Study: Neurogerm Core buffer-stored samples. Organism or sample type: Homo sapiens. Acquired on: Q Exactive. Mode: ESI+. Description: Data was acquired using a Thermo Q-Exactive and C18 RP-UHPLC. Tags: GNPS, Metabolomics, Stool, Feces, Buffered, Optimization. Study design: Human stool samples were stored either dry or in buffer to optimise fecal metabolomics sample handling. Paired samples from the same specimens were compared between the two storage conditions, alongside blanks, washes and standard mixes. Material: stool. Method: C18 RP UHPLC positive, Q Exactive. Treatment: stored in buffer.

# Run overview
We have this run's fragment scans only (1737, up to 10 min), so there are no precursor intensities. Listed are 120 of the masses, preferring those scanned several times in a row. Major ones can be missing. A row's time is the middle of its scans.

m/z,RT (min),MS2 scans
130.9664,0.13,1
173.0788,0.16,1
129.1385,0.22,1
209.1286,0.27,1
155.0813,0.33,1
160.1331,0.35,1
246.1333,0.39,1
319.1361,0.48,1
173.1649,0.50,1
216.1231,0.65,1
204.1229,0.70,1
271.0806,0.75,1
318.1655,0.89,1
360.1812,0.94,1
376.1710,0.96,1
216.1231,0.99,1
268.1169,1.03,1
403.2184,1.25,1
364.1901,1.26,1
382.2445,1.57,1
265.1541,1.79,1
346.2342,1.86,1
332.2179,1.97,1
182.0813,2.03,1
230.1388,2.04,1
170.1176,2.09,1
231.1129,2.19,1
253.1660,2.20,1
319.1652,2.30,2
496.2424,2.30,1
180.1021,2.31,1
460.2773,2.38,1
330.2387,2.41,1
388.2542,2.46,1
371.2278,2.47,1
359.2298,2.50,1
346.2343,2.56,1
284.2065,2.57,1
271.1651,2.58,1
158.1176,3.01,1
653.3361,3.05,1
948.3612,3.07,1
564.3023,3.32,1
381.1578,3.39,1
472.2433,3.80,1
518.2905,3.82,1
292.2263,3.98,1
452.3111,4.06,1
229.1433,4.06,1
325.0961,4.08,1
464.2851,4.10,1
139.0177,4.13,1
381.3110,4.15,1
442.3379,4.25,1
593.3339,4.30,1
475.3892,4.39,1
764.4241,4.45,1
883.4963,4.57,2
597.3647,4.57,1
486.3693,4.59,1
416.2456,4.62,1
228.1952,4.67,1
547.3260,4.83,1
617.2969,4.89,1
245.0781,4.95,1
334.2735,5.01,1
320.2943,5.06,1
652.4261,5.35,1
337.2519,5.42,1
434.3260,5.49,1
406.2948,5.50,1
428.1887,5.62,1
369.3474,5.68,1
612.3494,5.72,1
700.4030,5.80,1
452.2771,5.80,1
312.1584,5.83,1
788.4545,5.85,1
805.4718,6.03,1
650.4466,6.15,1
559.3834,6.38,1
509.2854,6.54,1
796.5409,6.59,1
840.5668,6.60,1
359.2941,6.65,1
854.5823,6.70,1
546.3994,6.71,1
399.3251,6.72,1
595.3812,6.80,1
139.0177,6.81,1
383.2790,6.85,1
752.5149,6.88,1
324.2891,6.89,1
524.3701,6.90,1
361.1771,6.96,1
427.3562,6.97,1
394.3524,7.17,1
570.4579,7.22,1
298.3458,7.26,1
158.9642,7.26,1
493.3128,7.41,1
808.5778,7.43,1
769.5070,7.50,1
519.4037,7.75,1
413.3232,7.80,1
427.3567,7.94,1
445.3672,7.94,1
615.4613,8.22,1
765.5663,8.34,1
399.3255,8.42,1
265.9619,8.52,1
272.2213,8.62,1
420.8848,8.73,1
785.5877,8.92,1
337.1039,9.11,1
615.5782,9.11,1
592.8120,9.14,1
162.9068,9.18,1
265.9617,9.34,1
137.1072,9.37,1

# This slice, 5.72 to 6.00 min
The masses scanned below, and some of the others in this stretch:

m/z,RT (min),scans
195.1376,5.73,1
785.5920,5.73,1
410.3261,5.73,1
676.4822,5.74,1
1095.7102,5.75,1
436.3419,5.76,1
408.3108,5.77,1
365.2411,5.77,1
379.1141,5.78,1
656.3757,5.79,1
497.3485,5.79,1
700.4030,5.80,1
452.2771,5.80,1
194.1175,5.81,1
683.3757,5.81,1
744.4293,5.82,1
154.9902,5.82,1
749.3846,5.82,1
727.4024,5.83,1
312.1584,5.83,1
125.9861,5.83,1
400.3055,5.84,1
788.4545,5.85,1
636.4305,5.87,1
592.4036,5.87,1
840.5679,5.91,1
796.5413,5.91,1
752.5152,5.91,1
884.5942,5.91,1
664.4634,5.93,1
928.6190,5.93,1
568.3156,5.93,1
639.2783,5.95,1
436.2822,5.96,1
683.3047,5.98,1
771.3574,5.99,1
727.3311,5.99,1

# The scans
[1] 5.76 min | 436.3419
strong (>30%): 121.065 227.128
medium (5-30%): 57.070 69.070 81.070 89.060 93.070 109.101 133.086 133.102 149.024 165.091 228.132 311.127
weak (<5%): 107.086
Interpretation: Ion C26H46NO4+, likely [M+NH4]+ of C26H42O4; structure open. Estimated probability 0.85.
Candidates for C26H42O4 [M+NH4]+, with the chance of each:
Maxacalcitol, C=C1C(=CC=C2CCCC3(C)C2CCC3C(C)OCCC(C)(C)O)CC(O)CC1O: 14%
other: 86%
Peaks:
m/z 227.128 C12H19O4+
m/z 165.091 C10H13O2+
m/z 149.024 C8H5O3+
m/z 133.102 C10H13+
m/z 121.065 C8H9O+
m/z 109.101 C8H13+
m/z 107.086 C8H11+
m/z 93.070 C7H9+
m/z 81.070 C6H9+
m/z 69.070 C5H9+
m/z 57.070 C4H9+

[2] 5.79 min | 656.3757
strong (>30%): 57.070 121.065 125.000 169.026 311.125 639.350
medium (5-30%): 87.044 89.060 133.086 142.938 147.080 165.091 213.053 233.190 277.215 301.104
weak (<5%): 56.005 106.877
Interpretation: Neutral losses: NH3 to 639.350. By mass alone: 133.086 C6H13O3+, 121.065 C8H9O+, 89.060 C4H9O2+, 87.044 C4H7O2+, 57.070 C4H9+. Candidate ion formulas, none certain: C35H55NNaO9+ 0.44; C30H59NO12P+ 0.30.

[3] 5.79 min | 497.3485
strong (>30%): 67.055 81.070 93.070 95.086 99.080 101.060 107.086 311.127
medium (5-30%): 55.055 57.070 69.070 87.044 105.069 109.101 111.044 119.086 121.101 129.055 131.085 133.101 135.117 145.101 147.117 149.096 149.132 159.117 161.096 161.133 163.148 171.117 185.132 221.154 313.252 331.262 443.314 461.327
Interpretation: Neutral losses: 2 H2O to 461.327. By mass alone: 171.117 C13H15+, 163.148 C12H19+, 161.133 C12H17+, 159.117 C12H15+, 149.132 C11H17+, 149.096 C10H13O+, 147.117 C11H15+, 145.101 C11H13+, 135.117 C10H15+, 133.101 C10H13+, 131.085 C10H11+, 129.055 C6H9O3+, 121.101 C9H13+, 119.086 C9H11+, 111.044 C6H7O2+, 109.101 C8H13+, 107.086 C8H11+, 105.069 C8H9+, 101.060 C5H9O2+, 95.086 C7H11+, 93.070 C7H9+, 87.044 C4H7O2+, 81.070 C6H9+, 69.070 C5H9+, 67.055 C5H7+, 57.070 C4H9+, 55.055 C4H7+. Candidate ion formulas, none certain: C28H49O7+ 0.27. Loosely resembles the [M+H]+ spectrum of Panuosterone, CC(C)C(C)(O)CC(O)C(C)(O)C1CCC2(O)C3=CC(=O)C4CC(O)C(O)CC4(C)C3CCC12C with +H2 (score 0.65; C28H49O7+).

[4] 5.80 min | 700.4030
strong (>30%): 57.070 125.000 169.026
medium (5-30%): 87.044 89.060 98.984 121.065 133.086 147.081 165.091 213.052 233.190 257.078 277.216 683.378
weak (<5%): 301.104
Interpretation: Ion formula probably C32H63NO13P+. This ion alone may not settle the call. Estimated probability 0.84.
Peaks:
m/z 683.378 C32H60O13P+ (loss of NH3)
m/z 301.104 C10H22O8P+
m/z 277.216 C18H29O2+
m/z 257.078 C8H18O7P+
m/z 233.190 C16H25O+
m/z 213.052 C6H14O6P+
m/z 169.026 C4H10O5P+
m/z 165.091 C10H13O2+
m/z 147.081 C10H11O+
m/z 133.086 C6H13O3+
m/z 125.000 C2H6O4P+
m/z 121.065 C8H9O+
m/z 98.984 H4O4P+
m/z 89.060 C4H9O2+
m/z 87.044 C4H7O2+
m/z 57.070 C4H9+

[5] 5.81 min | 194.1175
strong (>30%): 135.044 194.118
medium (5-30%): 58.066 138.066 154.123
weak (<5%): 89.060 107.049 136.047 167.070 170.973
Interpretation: Tentatively (4-carboxyphenyl)methyl-trimethylazanium, C[N+](C)(C)Cc1ccc(C(=O)O)cc1 (C11H16NO2, [M]+). Estimated probability 0.55.
Candidates for C11H16NO2 [M]+, with the chance of each:
(4-carboxyphenyl)methyl-trimethylazanium, C[N+](C)(C)Cc1ccc(C(=O)O)cc1: 55%
(3-carboxyphenyl)methyl-trimethylazanium, C[N+](C)(C)Cc1cccc(C(=O)O)c1: 6%
other: 39%
Peaks:
m/z 194.118 precursor
m/z 135.044 C8H7O2+ (loss of C3H9N)
m/z 107.049 C7H7O+ (loss of C4H9NO)
m/z 58.066 C3H8N+ (loss of C8H8O2)

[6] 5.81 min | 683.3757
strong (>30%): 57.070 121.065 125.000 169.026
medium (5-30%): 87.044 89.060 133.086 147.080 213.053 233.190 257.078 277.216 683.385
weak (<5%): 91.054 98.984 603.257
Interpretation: Ion C32H60O13P+, likely [M+H]+ of C32H59O13P; structure open. Estimated probability 0.94. Class: Organic phosphoric acids and derivatives.
Candidates for C32H59O13P [M+H]+, with the chance of each:
CC(C)(C)CC(C)(C)c1ccc(OCCOCCOCCOCCOCCOCCOCCOCCOCCOP(=O)(O)O)cc1 (in silico): 21%
other: 79%
Peaks:
m/z 277.216 C18H29O2+
m/z 257.078 C8H18O7P+
m/z 233.190 C16H25O+
m/z 213.053 C6H14O6P+
m/z 169.026 C4H10O5P+
m/z 147.080 C10H11O+
m/z 133.086 C6H13O3+
m/z 125.000 C2H6O4P+
m/z 121.065 C8H9O+
m/z 98.984 H4O4P+
m/z 91.054 C7H7+
m/z 89.060 C4H9O2+
m/z 87.044 C4H7O2+
m/z 57.070 C4H9+

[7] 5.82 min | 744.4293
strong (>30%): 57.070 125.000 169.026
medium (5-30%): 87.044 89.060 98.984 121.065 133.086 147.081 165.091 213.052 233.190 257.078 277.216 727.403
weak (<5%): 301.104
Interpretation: By mass alone: 133.086 C6H13O3+, 121.065 C8H9O+, 89.060 C4H9O2+, 87.044 C4H7O2+, 57.070 C4H9+. Candidate ion formulas, none certain: C34H67NO14P+ 0.18; C39H63NNaO11+ 0.10.

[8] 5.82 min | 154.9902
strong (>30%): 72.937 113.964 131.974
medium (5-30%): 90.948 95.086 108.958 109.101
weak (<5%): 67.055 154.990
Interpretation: Likely inorganic or metal-containing ion. Estimated probability 0.80.

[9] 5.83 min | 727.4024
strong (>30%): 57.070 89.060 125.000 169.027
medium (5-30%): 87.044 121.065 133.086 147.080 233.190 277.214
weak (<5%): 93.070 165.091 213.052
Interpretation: By mass alone: 133.086 C6H13O3+, 121.065 C8H9O+, 89.060 C4H9O2+, 87.044 C4H7O2+, 57.070 C4H9+. Candidate ion formulas, none certain: C39H60NaO11+ 0.09.

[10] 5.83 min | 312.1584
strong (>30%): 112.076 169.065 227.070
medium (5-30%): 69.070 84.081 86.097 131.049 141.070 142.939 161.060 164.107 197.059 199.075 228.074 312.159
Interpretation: Likely Piperettine, O=C(C=CC=CC=Cc1ccc2c(c1)OCO2)N1CCCCC1 (C19H21NO3, [M+H]+). Estimated probability 0.72. Class: Benzodioxoles.
Candidates for C19H21NO3 [M+H]+, with the chance of each:
Piperettine, O=C(C=CC=CC=Cc1ccc2c(c1)OCO2)N1CCCCC1: 72%
other: 28%
Peaks:
m/z 312.159 precursor
m/z 227.070 C14H11O3+ (loss of C5H11N)
m/z 199.075 C13H11O2+ (loss of C6H11NO)
m/z 197.059 C13H9O2+ (loss of C6H13NO)
m/z 169.065 C12H9O+ (loss of C7H13NO2)
m/z 164.107 C10H14NO+ (loss of C9H8O2)
m/z 161.060 C10H9O2+ (loss of C9H13NO)
m/z 141.070 C11H9+ (loss of C8H13NO3)
m/z 131.049 C9H7O+ (loss of C10H15NO2)
m/z 112.076 C6H10NO+
m/z 86.097 C5H12N+
m/z 84.081 C5H10N+ tetrahydropyridinium (piperidine type)
m/z 69.070 C5H9+

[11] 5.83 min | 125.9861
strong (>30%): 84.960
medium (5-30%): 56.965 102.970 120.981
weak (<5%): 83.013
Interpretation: Reads as calcium adduct ion (CaC3H4NO2+). Estimated probability 0.65.

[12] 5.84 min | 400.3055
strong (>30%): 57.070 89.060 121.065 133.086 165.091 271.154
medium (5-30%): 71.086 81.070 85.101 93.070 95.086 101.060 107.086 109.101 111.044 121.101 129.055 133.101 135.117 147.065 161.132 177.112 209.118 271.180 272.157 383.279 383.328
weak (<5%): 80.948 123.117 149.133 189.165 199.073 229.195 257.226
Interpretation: Ion C22H42NO5+, likely [M+NH4]+ of C22H38O5; structure open. Estimated probability 0.94. Class: Benzene and substituted derivatives.
Candidates for C22H38O5 [M+NH4]+, with the chance of each:
Triton X-45(n=4), CC(C)(C)CC(C)(C)c1ccc(OCCOCCOCCOCCO)cc1: 27%
other: 73%
Peaks:
m/z 383.279 C22H39O5+ (loss of NH3)
m/z 271.154 C14H23O5+ (loss of C8H19N)
m/z 257.226 C19H29+
m/z 209.118 C12H17O3+
m/z 165.091 C10H13O2+
m/z 161.132 C12H17+
m/z 149.133 C11H17+
m/z 147.065 C6H11O4+
m/z 135.117 C10H15+
m/z 133.101 C10H13+
m/z 129.055 C6H9O3+
m/z 123.117 C9H15+
m/z 121.101 C9H13+
m/z 121.065 C8H9O+
m/z 111.044 C6H7O2+
m/z 109.101 C8H13+
m/z 107.086 C8H11+
m/z 101.060 C5H9O2+
m/z 95.086 C7H11+
m/z 93.070 C7H9+
m/z 85.101 C6H13+
m/z 81.070 C6H9+
m/z 71.086 C5H11+
m/z 57.070 C4H9+

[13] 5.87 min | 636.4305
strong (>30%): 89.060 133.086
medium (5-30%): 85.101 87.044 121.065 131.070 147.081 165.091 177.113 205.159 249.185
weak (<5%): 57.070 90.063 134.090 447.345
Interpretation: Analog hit: Nonoxynol-9 | CCCCCCCCCc1ccc(OCCOCCOCCOCCOCCOCCOCCOCCOCCO)cc1 | [M+NH4]+ | delta +1.9793 | +O -CH2. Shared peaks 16, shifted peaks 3. That gives C32H58O11 ([M+NH4]+). Treat the relationship as a lead only.
Peaks:
m/z 249.185 C16H25O2+
m/z 177.113 C8H17O4+
m/z 165.091 C10H13O2+
m/z 147.081 C10H11O+
m/z 133.086 C6H13O3+
m/z 131.070 C6H11O3+
m/z 121.065 C8H9O+
m/z 89.060 C4H9O2+
m/z 87.044 C4H7O2+
m/z 85.101 C6H13+
m/z 57.070 C4H9+

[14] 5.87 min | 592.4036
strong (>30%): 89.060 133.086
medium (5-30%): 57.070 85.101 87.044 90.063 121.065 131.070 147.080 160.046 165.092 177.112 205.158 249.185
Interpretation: Level 3: related to the [M+NH4]+ ion of Nonoxynol-9, CCCCCCCCCc1ccc(OCCOCCOCCOCCOCCOCCOCCOCCOCCO)cc1, with -C3H6 (-42.0470 Da). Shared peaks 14, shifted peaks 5. So [M+NH4]+ of C30H54O10. The formula is firmer than the structure.
Peaks:
m/z 249.185 C16H25O2+
m/z 205.158 C14H21O+
m/z 177.112 C8H17O4+
m/z 165.092 C10H13O2+
m/z 147.080 C10H11O+
m/z 133.086 C6H13O3+
m/z 131.070 C6H11O3+
m/z 121.065 C8H9O+
m/z 89.060 C4H9O2+
m/z 87.044 C4H7O2+
m/z 85.101 C6H13+
m/z 57.070 C4H9+

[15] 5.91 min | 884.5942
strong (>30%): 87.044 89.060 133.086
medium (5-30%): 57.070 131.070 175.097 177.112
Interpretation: Ion formula probably C44H86NO16+. Estimated probability 0.55.
Candidates for C44H82O16 [M+NH4]+, with the chance of each:
CC(C)(C)CC(C)(C)c1ccc(OCCOCCOCCOCCOCCOCCOCCOCCOCCOCCOCCOCCOCCOCCOCCO)cc1: 43%
other: 57%
Peaks:
m/z 177.112 C8H17O4+
m/z 175.097 C8H15O4+
m/z 133.086 C6H13O3+
m/z 131.070 C6H11O3+
m/z 89.060 C4H9O2+
m/z 87.044 C4H7O2+
m/z 57.070 C4H9+

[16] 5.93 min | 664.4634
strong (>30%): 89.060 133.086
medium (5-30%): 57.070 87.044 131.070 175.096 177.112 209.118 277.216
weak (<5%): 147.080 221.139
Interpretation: Tentatively Oxtoxynol-10, CC(C)(C)CC(C)(C)c1ccc(OCCOCCOCCOCCOCCOCCOCCOCCOCCOCCO)cc1 (C34H62O11, [M+NH4]+). Estimated probability 0.63. Class: Benzene and substituted derivatives.
Candidates for C34H62O11 [M+NH4]+, with the chance of each:
Oxtoxynol-10, CC(C)(C)CC(C)(C)c1ccc(OCCOCCOCCOCCOCCOCCOCCOCCOCCOCCO)cc1: 63%
CCOC(COCCOCCOCCOCCOCCOCCOCCOCCO)Oc1ccc(C(C)(C)CC(C)(C)C)cc1: 5%
CC(C)(C)CC(C)(C)c1ccccc1OCCOCCOCCOCCOCCOCCOCCOCCOCCOCCO: 3%
other: 29%
Peaks:
m/z 277.216 C18H29O2+
m/z 221.139 C10H21O5+
m/z 209.118 C12H17O3+
m/z 177.112 C8H17O4+
m/z 175.096 C8H15O4+
m/z 147.080 C10H11O+
m/z 133.086 C6H13O3+
m/z 131.070 C6H11O3+
m/z 89.060 C4H9O2+
m/z 87.044 C4H7O2+
m/z 57.070 C4H9+

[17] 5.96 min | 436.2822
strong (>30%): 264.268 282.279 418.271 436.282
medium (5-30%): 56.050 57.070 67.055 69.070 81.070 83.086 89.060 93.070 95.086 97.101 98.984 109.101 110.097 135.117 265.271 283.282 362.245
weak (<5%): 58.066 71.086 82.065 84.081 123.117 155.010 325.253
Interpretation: Likely the lipid LPE O-16:2 (C21H42NO6P, [M+H]+). Estimated probability 0.74.
Peaks:
m/z 436.282 precursor
m/z 418.271 C21H41NO5P+ (loss of H2O)
m/z 362.245 C18H37NO4P+ (loss of C3H6O2)
m/z 282.279 C18H36NO+ (loss of C3H7O5P)
m/z 264.268 C18H34N+ (loss of C3H9O6P)
m/z 155.010 C3H8O5P+
m/z 135.117 C10H15+
m/z 123.117 C9H15+
m/z 110.097 C7H12N+
m/z 109.101 C8H13+
m/z 98.984 H4O4P+
m/z 97.101 C7H13+
m/z 95.086 C7H11+
m/z 93.070 C7H9+
m/z 84.081 C5H10N+
m/z 83.086 C6H11+
m/z 82.065 C5H8N+
m/z 81.070 C6H9+
m/z 71.086 C5H11+
m/z 69.070 C5H9+
m/z 67.055 C5H7+
m/z 58.066 C3H8N+
m/z 57.070 C4H9+
m/z 56.050 C3H6N+

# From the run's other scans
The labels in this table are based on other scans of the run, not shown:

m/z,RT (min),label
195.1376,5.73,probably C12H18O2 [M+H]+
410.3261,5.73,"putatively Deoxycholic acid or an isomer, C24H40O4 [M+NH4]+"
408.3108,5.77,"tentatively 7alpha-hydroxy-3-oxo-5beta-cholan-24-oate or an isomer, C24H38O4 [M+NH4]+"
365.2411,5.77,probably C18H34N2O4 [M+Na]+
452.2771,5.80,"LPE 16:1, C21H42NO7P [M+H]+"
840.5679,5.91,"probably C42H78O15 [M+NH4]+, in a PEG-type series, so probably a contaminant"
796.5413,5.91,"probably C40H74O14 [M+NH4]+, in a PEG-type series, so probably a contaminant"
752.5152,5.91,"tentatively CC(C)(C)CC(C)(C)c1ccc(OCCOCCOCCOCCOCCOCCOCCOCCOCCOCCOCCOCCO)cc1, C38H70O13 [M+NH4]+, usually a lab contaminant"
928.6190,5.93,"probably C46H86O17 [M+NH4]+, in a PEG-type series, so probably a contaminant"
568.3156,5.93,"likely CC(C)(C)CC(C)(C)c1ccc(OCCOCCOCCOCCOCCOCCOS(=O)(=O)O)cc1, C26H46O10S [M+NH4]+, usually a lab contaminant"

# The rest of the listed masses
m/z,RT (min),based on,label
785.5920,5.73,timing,probably [2M+H]+ of the molecule that gives 410.3261 (putatively Deoxycholic acid or an isomer)
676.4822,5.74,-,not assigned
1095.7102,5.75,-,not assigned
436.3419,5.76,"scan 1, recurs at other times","probably C26H42O4 [M+NH4]+ (perhaps background, or a peak's tail)"
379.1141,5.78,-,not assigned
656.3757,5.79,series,"probably an ethoxylated polymer, in a series 44.026 Da apart in neutral mass"
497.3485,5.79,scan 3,not assigned
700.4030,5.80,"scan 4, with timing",probably [M+NH4]+ of the molecule that gives 683.3757 (C32H59O13P)
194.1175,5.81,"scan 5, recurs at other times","tentatively (4-carboxyphenyl)methyl-trimethylazanium, C11H16NO2 [M]+, usually a lab contaminant (perhaps background, or a peak's tail)"
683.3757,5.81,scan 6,probably C32H59O13P [M+H]+
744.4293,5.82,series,"probably an ethoxylated polymer, in a series 44.026 Da apart in neutral mass"
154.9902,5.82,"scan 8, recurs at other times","probably an inorganic or metal-containing ion (perhaps background, or a peak's tail)"
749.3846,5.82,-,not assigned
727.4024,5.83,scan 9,not assigned
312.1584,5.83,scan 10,"likely Piperettine, C19H21NO3 [M+H]+"
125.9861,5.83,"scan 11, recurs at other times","probably a calcium adduct ion (perhaps background, or a peak's tail)"
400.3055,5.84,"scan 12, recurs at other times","probably C22H38O5 [M+NH4]+ (perhaps background, or a peak's tail)"
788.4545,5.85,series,"probably an ethoxylated polymer, in a series 44.026 Da apart in neutral mass"
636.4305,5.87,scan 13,probably C32H58O11 [M+NH4]+
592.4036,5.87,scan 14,probably C30H54O10 [M+NH4]+
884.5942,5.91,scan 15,"tentatively C44H86NO16+, in a PEG-type series, so probably a contaminant"
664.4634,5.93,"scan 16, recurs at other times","tentatively Oxtoxynol-10, C34H62O11 [M+NH4]+, usually a lab contaminant (perhaps background, or a peak's tail)"
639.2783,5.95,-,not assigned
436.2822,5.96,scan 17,"likely LPE O-16:2, C21H42NO6P [M+H]+"
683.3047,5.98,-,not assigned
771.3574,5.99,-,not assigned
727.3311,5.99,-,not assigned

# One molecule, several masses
- At 5.73 min, 2 masses probably come from one molecule, putatively Deoxycholic acid or an isomer (C24H40O4): 410.3261 [M+NH4]+ and 785.5920 [2M+H]+.
- At 5.81 min, 2 masses probably come from one molecule, C32H59O13P: 683.3757 [M+H]+ and 700.4030 [M+NH4]+.